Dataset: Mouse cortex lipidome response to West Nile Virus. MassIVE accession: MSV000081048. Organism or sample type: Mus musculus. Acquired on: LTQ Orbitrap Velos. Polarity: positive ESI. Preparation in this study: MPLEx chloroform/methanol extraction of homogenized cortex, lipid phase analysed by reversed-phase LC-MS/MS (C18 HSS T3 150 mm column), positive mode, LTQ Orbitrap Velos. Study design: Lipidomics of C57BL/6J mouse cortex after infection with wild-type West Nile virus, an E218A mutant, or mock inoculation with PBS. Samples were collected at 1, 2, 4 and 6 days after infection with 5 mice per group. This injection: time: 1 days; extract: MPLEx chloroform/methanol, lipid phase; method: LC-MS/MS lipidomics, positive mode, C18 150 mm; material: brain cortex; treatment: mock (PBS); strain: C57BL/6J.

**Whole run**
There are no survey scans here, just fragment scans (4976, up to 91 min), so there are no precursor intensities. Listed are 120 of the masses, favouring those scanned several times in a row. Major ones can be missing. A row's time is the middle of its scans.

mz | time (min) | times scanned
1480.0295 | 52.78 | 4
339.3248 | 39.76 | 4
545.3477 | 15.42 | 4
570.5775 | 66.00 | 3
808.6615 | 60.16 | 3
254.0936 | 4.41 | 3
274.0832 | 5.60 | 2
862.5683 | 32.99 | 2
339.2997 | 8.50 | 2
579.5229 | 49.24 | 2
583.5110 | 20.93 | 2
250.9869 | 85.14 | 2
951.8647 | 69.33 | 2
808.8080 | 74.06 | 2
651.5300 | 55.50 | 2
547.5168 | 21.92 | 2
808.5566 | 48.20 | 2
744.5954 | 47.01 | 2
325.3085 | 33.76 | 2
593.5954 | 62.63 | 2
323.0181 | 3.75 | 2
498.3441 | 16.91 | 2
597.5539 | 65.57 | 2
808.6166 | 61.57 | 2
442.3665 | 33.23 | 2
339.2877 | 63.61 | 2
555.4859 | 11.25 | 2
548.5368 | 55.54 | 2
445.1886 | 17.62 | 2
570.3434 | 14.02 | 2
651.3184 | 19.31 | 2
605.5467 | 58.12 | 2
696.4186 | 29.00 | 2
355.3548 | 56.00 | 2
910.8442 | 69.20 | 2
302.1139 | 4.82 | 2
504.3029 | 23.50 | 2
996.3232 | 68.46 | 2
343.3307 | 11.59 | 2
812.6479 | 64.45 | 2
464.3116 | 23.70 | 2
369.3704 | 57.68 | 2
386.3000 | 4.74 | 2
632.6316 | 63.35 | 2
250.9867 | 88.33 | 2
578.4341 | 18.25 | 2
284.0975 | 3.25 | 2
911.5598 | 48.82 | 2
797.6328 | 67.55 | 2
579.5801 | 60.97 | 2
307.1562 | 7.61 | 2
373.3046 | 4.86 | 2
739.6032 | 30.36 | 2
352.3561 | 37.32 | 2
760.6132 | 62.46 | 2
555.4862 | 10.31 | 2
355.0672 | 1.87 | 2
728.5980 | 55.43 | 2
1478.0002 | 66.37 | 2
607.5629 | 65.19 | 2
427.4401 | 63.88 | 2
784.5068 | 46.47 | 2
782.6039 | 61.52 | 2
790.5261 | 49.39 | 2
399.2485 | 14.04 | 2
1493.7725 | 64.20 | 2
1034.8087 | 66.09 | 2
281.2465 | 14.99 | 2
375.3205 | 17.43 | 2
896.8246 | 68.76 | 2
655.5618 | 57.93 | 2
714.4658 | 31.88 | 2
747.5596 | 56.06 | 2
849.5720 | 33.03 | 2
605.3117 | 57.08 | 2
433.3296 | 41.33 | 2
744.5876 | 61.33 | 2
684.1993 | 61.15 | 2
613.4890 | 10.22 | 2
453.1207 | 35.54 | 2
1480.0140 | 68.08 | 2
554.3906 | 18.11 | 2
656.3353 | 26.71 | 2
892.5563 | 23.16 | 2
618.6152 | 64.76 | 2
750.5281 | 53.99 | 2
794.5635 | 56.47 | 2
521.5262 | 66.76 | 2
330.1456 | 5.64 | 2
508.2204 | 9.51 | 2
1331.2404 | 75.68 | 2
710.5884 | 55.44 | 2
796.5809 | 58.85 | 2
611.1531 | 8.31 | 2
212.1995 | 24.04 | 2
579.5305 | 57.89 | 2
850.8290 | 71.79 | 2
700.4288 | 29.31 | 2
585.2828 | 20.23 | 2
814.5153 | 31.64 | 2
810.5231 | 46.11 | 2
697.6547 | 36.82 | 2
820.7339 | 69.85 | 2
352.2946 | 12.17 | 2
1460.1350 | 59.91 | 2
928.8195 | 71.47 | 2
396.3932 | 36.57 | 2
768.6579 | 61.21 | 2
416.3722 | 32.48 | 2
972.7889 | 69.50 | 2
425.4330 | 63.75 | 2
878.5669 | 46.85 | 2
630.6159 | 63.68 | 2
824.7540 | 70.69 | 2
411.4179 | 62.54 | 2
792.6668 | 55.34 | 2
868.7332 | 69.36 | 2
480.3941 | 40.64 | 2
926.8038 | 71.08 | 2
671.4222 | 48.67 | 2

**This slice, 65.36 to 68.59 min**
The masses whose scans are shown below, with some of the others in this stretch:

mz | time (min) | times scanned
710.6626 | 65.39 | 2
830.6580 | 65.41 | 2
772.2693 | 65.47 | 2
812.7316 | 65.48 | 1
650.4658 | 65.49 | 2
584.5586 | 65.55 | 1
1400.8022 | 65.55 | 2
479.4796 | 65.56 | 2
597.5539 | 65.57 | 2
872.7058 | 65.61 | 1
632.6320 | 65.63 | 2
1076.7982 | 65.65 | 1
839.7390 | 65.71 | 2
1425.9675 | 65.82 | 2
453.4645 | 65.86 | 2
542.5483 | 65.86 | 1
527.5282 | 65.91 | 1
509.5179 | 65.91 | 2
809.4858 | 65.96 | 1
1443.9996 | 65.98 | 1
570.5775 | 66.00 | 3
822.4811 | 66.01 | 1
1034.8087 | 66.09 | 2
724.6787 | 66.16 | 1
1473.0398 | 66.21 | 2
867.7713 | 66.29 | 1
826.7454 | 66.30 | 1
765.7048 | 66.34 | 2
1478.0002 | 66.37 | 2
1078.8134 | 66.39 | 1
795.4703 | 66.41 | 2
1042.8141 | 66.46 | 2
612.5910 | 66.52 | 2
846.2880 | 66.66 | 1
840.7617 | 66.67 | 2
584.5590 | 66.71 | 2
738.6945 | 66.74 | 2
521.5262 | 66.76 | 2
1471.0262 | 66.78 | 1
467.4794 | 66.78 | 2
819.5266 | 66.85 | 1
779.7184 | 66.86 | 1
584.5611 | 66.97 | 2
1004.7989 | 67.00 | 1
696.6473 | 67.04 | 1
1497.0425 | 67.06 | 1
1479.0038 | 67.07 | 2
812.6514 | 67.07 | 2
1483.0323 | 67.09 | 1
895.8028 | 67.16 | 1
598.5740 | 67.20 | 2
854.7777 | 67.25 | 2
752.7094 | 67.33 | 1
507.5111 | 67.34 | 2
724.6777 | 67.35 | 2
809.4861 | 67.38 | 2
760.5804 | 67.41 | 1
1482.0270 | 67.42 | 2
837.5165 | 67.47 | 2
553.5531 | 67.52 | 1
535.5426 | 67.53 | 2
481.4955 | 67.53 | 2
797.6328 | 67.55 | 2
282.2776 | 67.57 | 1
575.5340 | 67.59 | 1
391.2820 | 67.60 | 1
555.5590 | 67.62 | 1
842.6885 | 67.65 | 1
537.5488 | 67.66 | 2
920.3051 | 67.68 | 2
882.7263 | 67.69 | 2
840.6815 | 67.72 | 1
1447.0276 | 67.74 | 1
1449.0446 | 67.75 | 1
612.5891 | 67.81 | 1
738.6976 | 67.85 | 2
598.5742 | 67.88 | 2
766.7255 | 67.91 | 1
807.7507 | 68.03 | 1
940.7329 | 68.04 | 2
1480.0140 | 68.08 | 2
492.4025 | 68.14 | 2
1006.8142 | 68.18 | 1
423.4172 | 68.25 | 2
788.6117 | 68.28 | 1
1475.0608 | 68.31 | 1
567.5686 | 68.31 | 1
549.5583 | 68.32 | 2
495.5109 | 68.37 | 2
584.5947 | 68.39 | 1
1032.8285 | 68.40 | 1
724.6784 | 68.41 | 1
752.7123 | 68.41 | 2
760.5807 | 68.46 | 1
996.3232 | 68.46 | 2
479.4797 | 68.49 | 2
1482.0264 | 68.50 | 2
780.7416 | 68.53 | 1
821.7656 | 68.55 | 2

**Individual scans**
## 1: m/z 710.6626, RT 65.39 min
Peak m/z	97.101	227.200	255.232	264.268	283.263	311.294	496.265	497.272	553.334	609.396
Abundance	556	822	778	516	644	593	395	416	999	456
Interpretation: Tentative composition C44H88NO5+.
Assigned peaks:
  97.101 C7H13+
  227.200 C14H27O2+
  255.232 C16H31O2+
  264.268 C18H34N+
  283.263 C18H35O2+
  311.294 C20H39O2+

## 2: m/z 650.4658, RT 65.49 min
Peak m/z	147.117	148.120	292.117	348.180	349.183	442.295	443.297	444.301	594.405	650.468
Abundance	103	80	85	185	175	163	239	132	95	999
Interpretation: Precursor loses C4H8 to 594.405. Small ions: 147.117 C11H15+. No formula scored well. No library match.

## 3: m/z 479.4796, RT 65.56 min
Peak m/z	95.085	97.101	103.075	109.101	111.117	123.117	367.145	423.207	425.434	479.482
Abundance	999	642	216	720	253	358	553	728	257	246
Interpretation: Tentative composition C32H63O2+.
Assigned peaks:
  95.085 C7H11+
  97.101 C7H13+
  103.075 C5H11O2+
  109.101 C8H13+
  111.117 C8H15+
  123.117 C9H15+
  425.434 C28H57O2+ (loss of C4H6)
  479.482 C32H63O2+ (precursor)

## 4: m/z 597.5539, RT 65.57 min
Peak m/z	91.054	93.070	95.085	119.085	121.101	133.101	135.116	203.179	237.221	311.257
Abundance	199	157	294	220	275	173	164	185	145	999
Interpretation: Ranked ion formulas (unconfirmed): C36H73N2O4+ 0.70. Assuming C36H73N2O4+: fragments: 311.257 C19H35O3+, 237.221 C16H29O+, 203.179 C15H23+, 135.116 C10H15+, 133.101 C10H13+, 121.101 C9H13+, 119.085 C9H11+, 95.085 C7H11+, 93.070 C7H9+, 91.054 C7H7+. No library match.

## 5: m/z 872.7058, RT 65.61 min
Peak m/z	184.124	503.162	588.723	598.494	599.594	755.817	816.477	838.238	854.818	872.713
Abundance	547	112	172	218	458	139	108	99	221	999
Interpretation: Tentative composition C50H99NO8P+.

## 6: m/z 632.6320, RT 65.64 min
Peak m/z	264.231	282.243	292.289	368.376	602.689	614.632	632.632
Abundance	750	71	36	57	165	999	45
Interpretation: Ion formula C42H82NO2+; adduct and structure open. A better scan would help confirm this. Some main peaks are unassigned, so the spectrum may be mixed.

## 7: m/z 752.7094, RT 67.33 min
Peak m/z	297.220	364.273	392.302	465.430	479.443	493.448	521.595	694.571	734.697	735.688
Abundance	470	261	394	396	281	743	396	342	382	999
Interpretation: A weak lead: Cer 47:1;O4, C47H93NO5, [M+H]+.
Assigned peaks:
  297.220 C21H29O+
  465.430 C30H57O3+
  479.443 C31H59O3+
  735.688 C47H91O5+ (loss of NH3)

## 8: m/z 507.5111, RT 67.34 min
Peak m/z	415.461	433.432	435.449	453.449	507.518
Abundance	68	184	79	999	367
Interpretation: Tentative composition C34H67O2+. A better scan would help confirm this. Some main peaks are unassigned, so the spectrum may be mixed.

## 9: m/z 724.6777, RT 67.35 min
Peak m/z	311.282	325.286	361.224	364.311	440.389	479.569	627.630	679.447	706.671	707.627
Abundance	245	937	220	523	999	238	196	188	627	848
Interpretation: Tentative composition C45H90NO5+.

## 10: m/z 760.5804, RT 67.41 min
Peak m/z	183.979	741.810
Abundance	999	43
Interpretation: Likely the lipid PC 34:1 (C42H82NO8P, [M+H]+).

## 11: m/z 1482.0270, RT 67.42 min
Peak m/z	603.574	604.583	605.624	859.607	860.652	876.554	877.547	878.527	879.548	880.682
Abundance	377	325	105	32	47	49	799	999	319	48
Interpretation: Tentative composition C81H150NaO17P2+. The selected precursor is its M+2 isotope peak.

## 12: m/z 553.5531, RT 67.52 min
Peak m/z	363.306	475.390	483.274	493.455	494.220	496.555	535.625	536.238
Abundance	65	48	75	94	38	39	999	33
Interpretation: Tentative composition C36H73O3+. A better scan would help confirm this.

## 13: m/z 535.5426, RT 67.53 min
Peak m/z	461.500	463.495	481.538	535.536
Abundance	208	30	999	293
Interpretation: Likely inorganic or metal-containing ion.

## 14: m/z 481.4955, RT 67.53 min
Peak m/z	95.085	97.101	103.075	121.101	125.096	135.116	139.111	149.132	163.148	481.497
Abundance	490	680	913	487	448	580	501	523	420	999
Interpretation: Tentatively Methyl hentriacontanoate, CCCCCCCCCCCCCCCCCCCCCCCCCCCCCCC(=O)OC or a related isomer (C32H64O2, [M+H]+). Likely class: Fatty Acyls.
Candidates for C32H64O2 [M+H]+, with the chance of each:
  Methyl hentriacontanoate, CCCCCCCCCCCCCCCCCCCCCCCCCCCCCCC(=O)OC (21%)
  ethyl triacontanoate, CCCCCCCCCCCCCCCCCCCCCCCCCCCCCC(=O)OCC (5%)
  hexyl hexacosanoate, CCCCCCCCCCCCCCCCCCCCCCCCCC(=O)OCCCCCC (4%)
  other (70%)
Assigned peaks:
  95.085 C7H11+
  97.101 C7H13+
  103.075 C5H11O2+
  121.101 C9H13+
  125.096 C8H13O+
  135.116 C10H15+
  139.111 C9H15O+
  149.132 C11H17+
  163.148 C12H19+
  481.497 C32H65O2+ (precursor)

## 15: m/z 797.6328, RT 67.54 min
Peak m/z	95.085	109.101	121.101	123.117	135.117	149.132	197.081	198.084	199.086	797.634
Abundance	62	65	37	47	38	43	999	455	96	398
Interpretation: Small ions: 109.101 C8H13+, 95.085 C7H11+. No formula scored well. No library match.

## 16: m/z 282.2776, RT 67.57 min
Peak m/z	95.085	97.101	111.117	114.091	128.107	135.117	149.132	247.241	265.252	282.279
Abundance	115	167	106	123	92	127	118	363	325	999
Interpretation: A weak lead: FA 18:1 amide, C18H35NO, [M+H]+.
Assigned peaks:
  95.085 C7H11+ (loss of C11H25NO)
  97.101 C7H13+ (loss of C11H23NO)
  111.117 C8H15+ (loss of C10H21NO)
  114.091 C6H12NO+ (loss of C12H24)
  128.107 C7H14NO+ (loss of C11H22)
  135.117 C10H15+
  149.132 C11H17+
  247.241 C18H31+ (loss of H2O + NH3)
  265.252 C18H33O+ (loss of NH3)
  282.279 C18H36NO+ (precursor)

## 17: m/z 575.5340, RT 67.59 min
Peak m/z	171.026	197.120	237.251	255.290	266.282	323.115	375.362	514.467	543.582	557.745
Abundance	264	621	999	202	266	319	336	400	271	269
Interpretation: Tentative composition C36H72NaO3+. Another ion of the same compound would help confirm this.

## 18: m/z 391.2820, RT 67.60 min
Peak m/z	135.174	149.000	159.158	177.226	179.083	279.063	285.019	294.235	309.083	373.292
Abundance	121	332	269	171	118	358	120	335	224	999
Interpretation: Tentative composition C24H39O4+. A better scan would help confirm this. Some main peaks are unassigned, so the spectrum may be mixed.

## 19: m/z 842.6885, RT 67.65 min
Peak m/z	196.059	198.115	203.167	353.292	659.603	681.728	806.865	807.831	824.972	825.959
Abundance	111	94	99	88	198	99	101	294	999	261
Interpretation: Tentative composition C49H95NO7P+. The selected precursor is its M+2 isotope peak.

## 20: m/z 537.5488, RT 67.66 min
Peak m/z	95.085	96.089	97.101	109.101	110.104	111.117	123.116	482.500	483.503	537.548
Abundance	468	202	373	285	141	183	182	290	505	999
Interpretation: Small ions: 123.116 C9H15+, 111.117 C8H15+, 109.101 C8H13+, 97.101 C7H13+, 95.085 C7H11+. No formula scored well. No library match.

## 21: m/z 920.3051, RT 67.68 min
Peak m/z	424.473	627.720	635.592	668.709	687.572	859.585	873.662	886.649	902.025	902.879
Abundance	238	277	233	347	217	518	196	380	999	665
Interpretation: Likely siloxane background ion. A better scan would help confirm this.

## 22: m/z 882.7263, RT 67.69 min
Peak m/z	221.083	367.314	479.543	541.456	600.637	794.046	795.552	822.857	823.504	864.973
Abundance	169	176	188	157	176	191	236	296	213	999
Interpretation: Ion formula C59H96NO4+; adduct and structure open. A better scan would help confirm this.

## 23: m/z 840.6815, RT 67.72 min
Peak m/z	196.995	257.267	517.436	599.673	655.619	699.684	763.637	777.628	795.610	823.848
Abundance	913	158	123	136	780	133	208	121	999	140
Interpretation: Tentative composition C49H95NO7P+.

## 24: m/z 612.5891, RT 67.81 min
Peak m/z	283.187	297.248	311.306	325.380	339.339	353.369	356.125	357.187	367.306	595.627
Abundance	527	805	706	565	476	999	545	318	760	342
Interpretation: Tentative composition C38H78NO4+. Some main peaks are unassigned, so the spectrum may be mixed.

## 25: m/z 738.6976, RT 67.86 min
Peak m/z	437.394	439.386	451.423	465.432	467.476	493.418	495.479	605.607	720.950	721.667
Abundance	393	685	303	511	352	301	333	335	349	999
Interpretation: Tentative composition C46H92NO5+. A better scan would help confirm this.

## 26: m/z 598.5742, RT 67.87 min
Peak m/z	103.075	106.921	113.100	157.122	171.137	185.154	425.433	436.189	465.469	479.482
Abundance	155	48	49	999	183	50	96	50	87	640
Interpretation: Tentative composition C37H76NO4+.
Assigned peaks:
  103.075 C5H11O2+
  157.122 C9H17O2+
  171.137 C10H19O2+
  185.154 C11H21O2+
  425.433 C28H57O2+ (loss of C9H19NO2)
  479.482 C32H63O2+ (loss of C5H13NO2)

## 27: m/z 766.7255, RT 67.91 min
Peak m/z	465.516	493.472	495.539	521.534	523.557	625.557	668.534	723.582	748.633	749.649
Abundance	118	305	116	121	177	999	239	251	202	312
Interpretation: Tentative composition C48H96NO5+. Some main peaks are unassigned, so the spectrum may be mixed.

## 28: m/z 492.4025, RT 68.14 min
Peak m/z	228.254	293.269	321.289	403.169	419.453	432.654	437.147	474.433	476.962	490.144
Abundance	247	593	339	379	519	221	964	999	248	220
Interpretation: Tentative composition C30H54NO4+. A better scan would help confirm this.

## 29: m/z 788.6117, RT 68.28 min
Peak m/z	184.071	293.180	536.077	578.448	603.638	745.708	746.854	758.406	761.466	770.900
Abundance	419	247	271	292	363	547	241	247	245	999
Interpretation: Tentative composition C44H87NO8P+.

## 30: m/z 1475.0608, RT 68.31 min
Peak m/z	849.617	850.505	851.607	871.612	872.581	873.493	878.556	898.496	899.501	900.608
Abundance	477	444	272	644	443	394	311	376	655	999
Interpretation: Tentative composition C81H154NO17P2+. Some main peaks are unassigned, so the spectrum may be mixed.

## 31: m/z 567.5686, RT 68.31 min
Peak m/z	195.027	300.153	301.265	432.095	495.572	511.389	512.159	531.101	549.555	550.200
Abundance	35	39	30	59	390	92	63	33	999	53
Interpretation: Tentative composition C37H75O3+. A better scan would help confirm this.

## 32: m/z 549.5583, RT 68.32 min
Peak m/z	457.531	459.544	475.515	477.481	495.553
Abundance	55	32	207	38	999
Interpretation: Tentative composition C37H73O2+. A better scan would help confirm this.

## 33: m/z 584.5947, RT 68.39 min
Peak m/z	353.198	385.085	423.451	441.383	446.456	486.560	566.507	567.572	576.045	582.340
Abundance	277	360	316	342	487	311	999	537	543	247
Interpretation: Precursor loses NH3 to 567.572. No formula scored well. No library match.

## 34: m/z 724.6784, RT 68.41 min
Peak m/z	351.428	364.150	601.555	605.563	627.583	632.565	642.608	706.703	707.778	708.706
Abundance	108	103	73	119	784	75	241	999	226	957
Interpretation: Tentative composition C45H90NO5+. A better scan would help confirm this. Some main peaks are unassigned, so the spectrum may be mixed.

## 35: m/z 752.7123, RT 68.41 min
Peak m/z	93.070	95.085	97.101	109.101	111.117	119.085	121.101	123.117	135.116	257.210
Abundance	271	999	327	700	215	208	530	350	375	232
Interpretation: Tentative composition C47H94NO5+. A better scan would help confirm this.
Assigned peaks:
  93.070 C7H9+
  95.085 C7H11+
  97.101 C7H13+
  109.101 C8H13+
  111.117 C8H15+
  119.085 C9H11+
  121.101 C9H13+
  123.117 C9H15+
  135.116 C10H15+
  257.210 C15H29O3+

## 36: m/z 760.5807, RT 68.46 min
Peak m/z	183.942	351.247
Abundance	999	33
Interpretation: Ion formula C42H83NO8P+; adduct and structure open. A better scan would help confirm this.

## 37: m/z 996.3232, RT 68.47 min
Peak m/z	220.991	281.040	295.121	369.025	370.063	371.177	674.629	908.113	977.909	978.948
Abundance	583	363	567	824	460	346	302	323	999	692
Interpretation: Likely siloxane background ion. A better scan would help confirm this.

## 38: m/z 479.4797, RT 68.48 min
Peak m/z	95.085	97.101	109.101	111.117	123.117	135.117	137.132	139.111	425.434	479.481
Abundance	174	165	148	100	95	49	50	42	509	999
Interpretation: Tentative composition C32H63O2+.
Assigned peaks:
  95.085 C7H11+
  97.101 C7H13+
  109.101 C8H13+
  111.117 C8H15+
  123.117 C9H15+
  135.117 C10H15+
  137.132 C10H17+
  139.111 C9H15O+
  425.434 C28H57O2+ (loss of C4H6)
  479.481 C32H63O2+ (precursor)

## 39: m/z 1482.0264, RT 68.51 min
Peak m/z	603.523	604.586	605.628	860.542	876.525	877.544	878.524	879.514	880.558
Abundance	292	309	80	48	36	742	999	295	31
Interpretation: Tentative composition C81H150NaO17P2+. The selected precursor is its M+2 isotope peak.

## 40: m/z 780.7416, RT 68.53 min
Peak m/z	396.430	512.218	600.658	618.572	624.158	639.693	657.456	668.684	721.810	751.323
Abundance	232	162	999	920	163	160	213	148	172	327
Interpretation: Tentative composition C49H98NO5+.

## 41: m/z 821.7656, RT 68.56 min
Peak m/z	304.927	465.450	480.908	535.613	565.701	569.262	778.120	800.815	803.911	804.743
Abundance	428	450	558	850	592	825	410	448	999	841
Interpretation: Tentative composition C51H101N2O5+. Another ion of the same compound would help confirm this.

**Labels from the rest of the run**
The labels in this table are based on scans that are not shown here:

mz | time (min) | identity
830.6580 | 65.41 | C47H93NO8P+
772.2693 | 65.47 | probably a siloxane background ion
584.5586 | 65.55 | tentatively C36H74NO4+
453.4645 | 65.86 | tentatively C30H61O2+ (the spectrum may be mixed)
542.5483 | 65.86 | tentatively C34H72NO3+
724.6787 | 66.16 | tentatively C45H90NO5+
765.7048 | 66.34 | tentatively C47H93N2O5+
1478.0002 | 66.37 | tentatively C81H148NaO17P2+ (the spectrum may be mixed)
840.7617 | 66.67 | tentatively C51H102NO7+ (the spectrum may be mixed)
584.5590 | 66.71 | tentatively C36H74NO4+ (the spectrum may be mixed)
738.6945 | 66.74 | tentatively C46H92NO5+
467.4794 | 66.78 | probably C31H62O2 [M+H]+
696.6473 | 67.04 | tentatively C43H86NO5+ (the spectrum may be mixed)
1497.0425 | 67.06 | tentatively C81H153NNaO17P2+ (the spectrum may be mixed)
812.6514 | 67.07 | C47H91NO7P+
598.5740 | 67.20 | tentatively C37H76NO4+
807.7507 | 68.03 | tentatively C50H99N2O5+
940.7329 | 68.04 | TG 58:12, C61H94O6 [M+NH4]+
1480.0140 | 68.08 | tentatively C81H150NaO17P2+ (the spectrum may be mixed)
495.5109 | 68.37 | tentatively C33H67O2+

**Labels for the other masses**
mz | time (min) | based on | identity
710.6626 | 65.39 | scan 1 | tentatively C44H88NO5+
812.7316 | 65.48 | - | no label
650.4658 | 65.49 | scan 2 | no label
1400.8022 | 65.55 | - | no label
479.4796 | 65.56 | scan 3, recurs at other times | tentatively C32H63O2+ (perhaps background, or a peak's tail)
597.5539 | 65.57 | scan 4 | no label
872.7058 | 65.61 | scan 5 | tentatively C50H99NO8P+
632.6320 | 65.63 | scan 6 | probably C42H82NO2+ (the spectrum may be mixed)
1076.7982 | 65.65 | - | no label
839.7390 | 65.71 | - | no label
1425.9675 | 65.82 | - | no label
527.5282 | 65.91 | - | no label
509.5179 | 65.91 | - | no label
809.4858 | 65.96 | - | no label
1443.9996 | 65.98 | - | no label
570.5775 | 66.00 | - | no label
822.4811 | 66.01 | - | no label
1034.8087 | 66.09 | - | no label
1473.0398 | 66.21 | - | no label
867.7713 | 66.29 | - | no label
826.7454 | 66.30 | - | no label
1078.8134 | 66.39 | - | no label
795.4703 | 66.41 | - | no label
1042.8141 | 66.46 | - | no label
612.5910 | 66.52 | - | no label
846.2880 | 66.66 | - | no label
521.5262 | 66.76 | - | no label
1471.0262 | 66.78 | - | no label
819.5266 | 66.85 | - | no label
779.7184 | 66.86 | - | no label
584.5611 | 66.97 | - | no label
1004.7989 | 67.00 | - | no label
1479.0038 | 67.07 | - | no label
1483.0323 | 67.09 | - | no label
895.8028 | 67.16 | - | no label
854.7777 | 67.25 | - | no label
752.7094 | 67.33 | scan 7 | tentatively Cer 47:1;O4, C47H93NO5 [M+H]+
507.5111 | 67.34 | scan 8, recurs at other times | tentatively C34H67O2+ (the spectrum may be mixed) (perhaps background, or a peak's tail)
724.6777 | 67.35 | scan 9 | tentatively C45H90NO5+
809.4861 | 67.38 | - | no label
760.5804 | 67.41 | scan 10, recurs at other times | likely PC 34:1, C42H82NO8P [M+H]+ (perhaps background, or a peak's tail)
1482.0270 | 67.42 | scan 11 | perhaps an isotope peak of C81H150NaO17P2+
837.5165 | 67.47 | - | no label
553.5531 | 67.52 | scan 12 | tentatively C36H73O3+
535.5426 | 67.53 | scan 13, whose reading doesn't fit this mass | no label
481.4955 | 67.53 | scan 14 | tentatively Methyl hentriacontanoate or an isomer, C32H64O2 [M+H]+
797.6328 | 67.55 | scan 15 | no label
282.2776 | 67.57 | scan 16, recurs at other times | tentatively FA 18:1 amide, C18H35NO [M+H]+, usually a lab contaminant (perhaps background, or a peak's tail)
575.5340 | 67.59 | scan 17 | tentatively C36H72NaO3+
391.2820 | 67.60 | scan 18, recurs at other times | tentatively C24H39O4+ (the spectrum may be mixed) (perhaps background, or a peak's tail)
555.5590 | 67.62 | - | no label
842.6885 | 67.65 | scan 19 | perhaps an isotope peak of C49H95NO7P+
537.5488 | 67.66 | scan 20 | no label
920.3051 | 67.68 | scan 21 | probably a siloxane background ion
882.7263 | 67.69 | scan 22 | probably C59H96NO4+
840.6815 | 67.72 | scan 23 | tentatively C49H95NO7P+
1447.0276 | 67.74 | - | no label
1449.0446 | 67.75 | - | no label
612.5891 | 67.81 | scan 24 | tentatively C38H78NO4+ (the spectrum may be mixed)
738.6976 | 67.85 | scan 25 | tentatively C46H92NO5+
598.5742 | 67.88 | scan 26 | tentatively C37H76NO4+
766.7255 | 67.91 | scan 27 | tentatively C48H96NO5+ (the spectrum may be mixed)
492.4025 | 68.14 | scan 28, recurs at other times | tentatively C30H54NO4+ (perhaps background, or a peak's tail)
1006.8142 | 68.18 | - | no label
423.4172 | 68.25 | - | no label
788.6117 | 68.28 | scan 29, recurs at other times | tentatively C44H87NO8P+ (perhaps background, or a peak's tail)
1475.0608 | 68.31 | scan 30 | tentatively C81H154NO17P2+ (the spectrum may be mixed)
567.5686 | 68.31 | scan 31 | tentatively C37H75O3+
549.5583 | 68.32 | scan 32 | tentatively C37H73O2+
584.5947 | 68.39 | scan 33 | no label
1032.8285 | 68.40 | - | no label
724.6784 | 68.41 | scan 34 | tentatively C45H90NO5+ (the spectrum may be mixed)
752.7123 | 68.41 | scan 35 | tentatively C47H94NO5+
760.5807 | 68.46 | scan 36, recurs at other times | probably C42H83NO8P+ (perhaps background, or a peak's tail)
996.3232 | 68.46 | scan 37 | probably a siloxane background ion
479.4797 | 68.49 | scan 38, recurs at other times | tentatively C32H63O2+ (perhaps background, or a peak's tail)
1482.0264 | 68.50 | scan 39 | perhaps an isotope peak of C81H150NaO17P2+
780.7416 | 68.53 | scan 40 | tentatively C49H98NO5+
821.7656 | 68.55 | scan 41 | tentatively C51H101N2O5+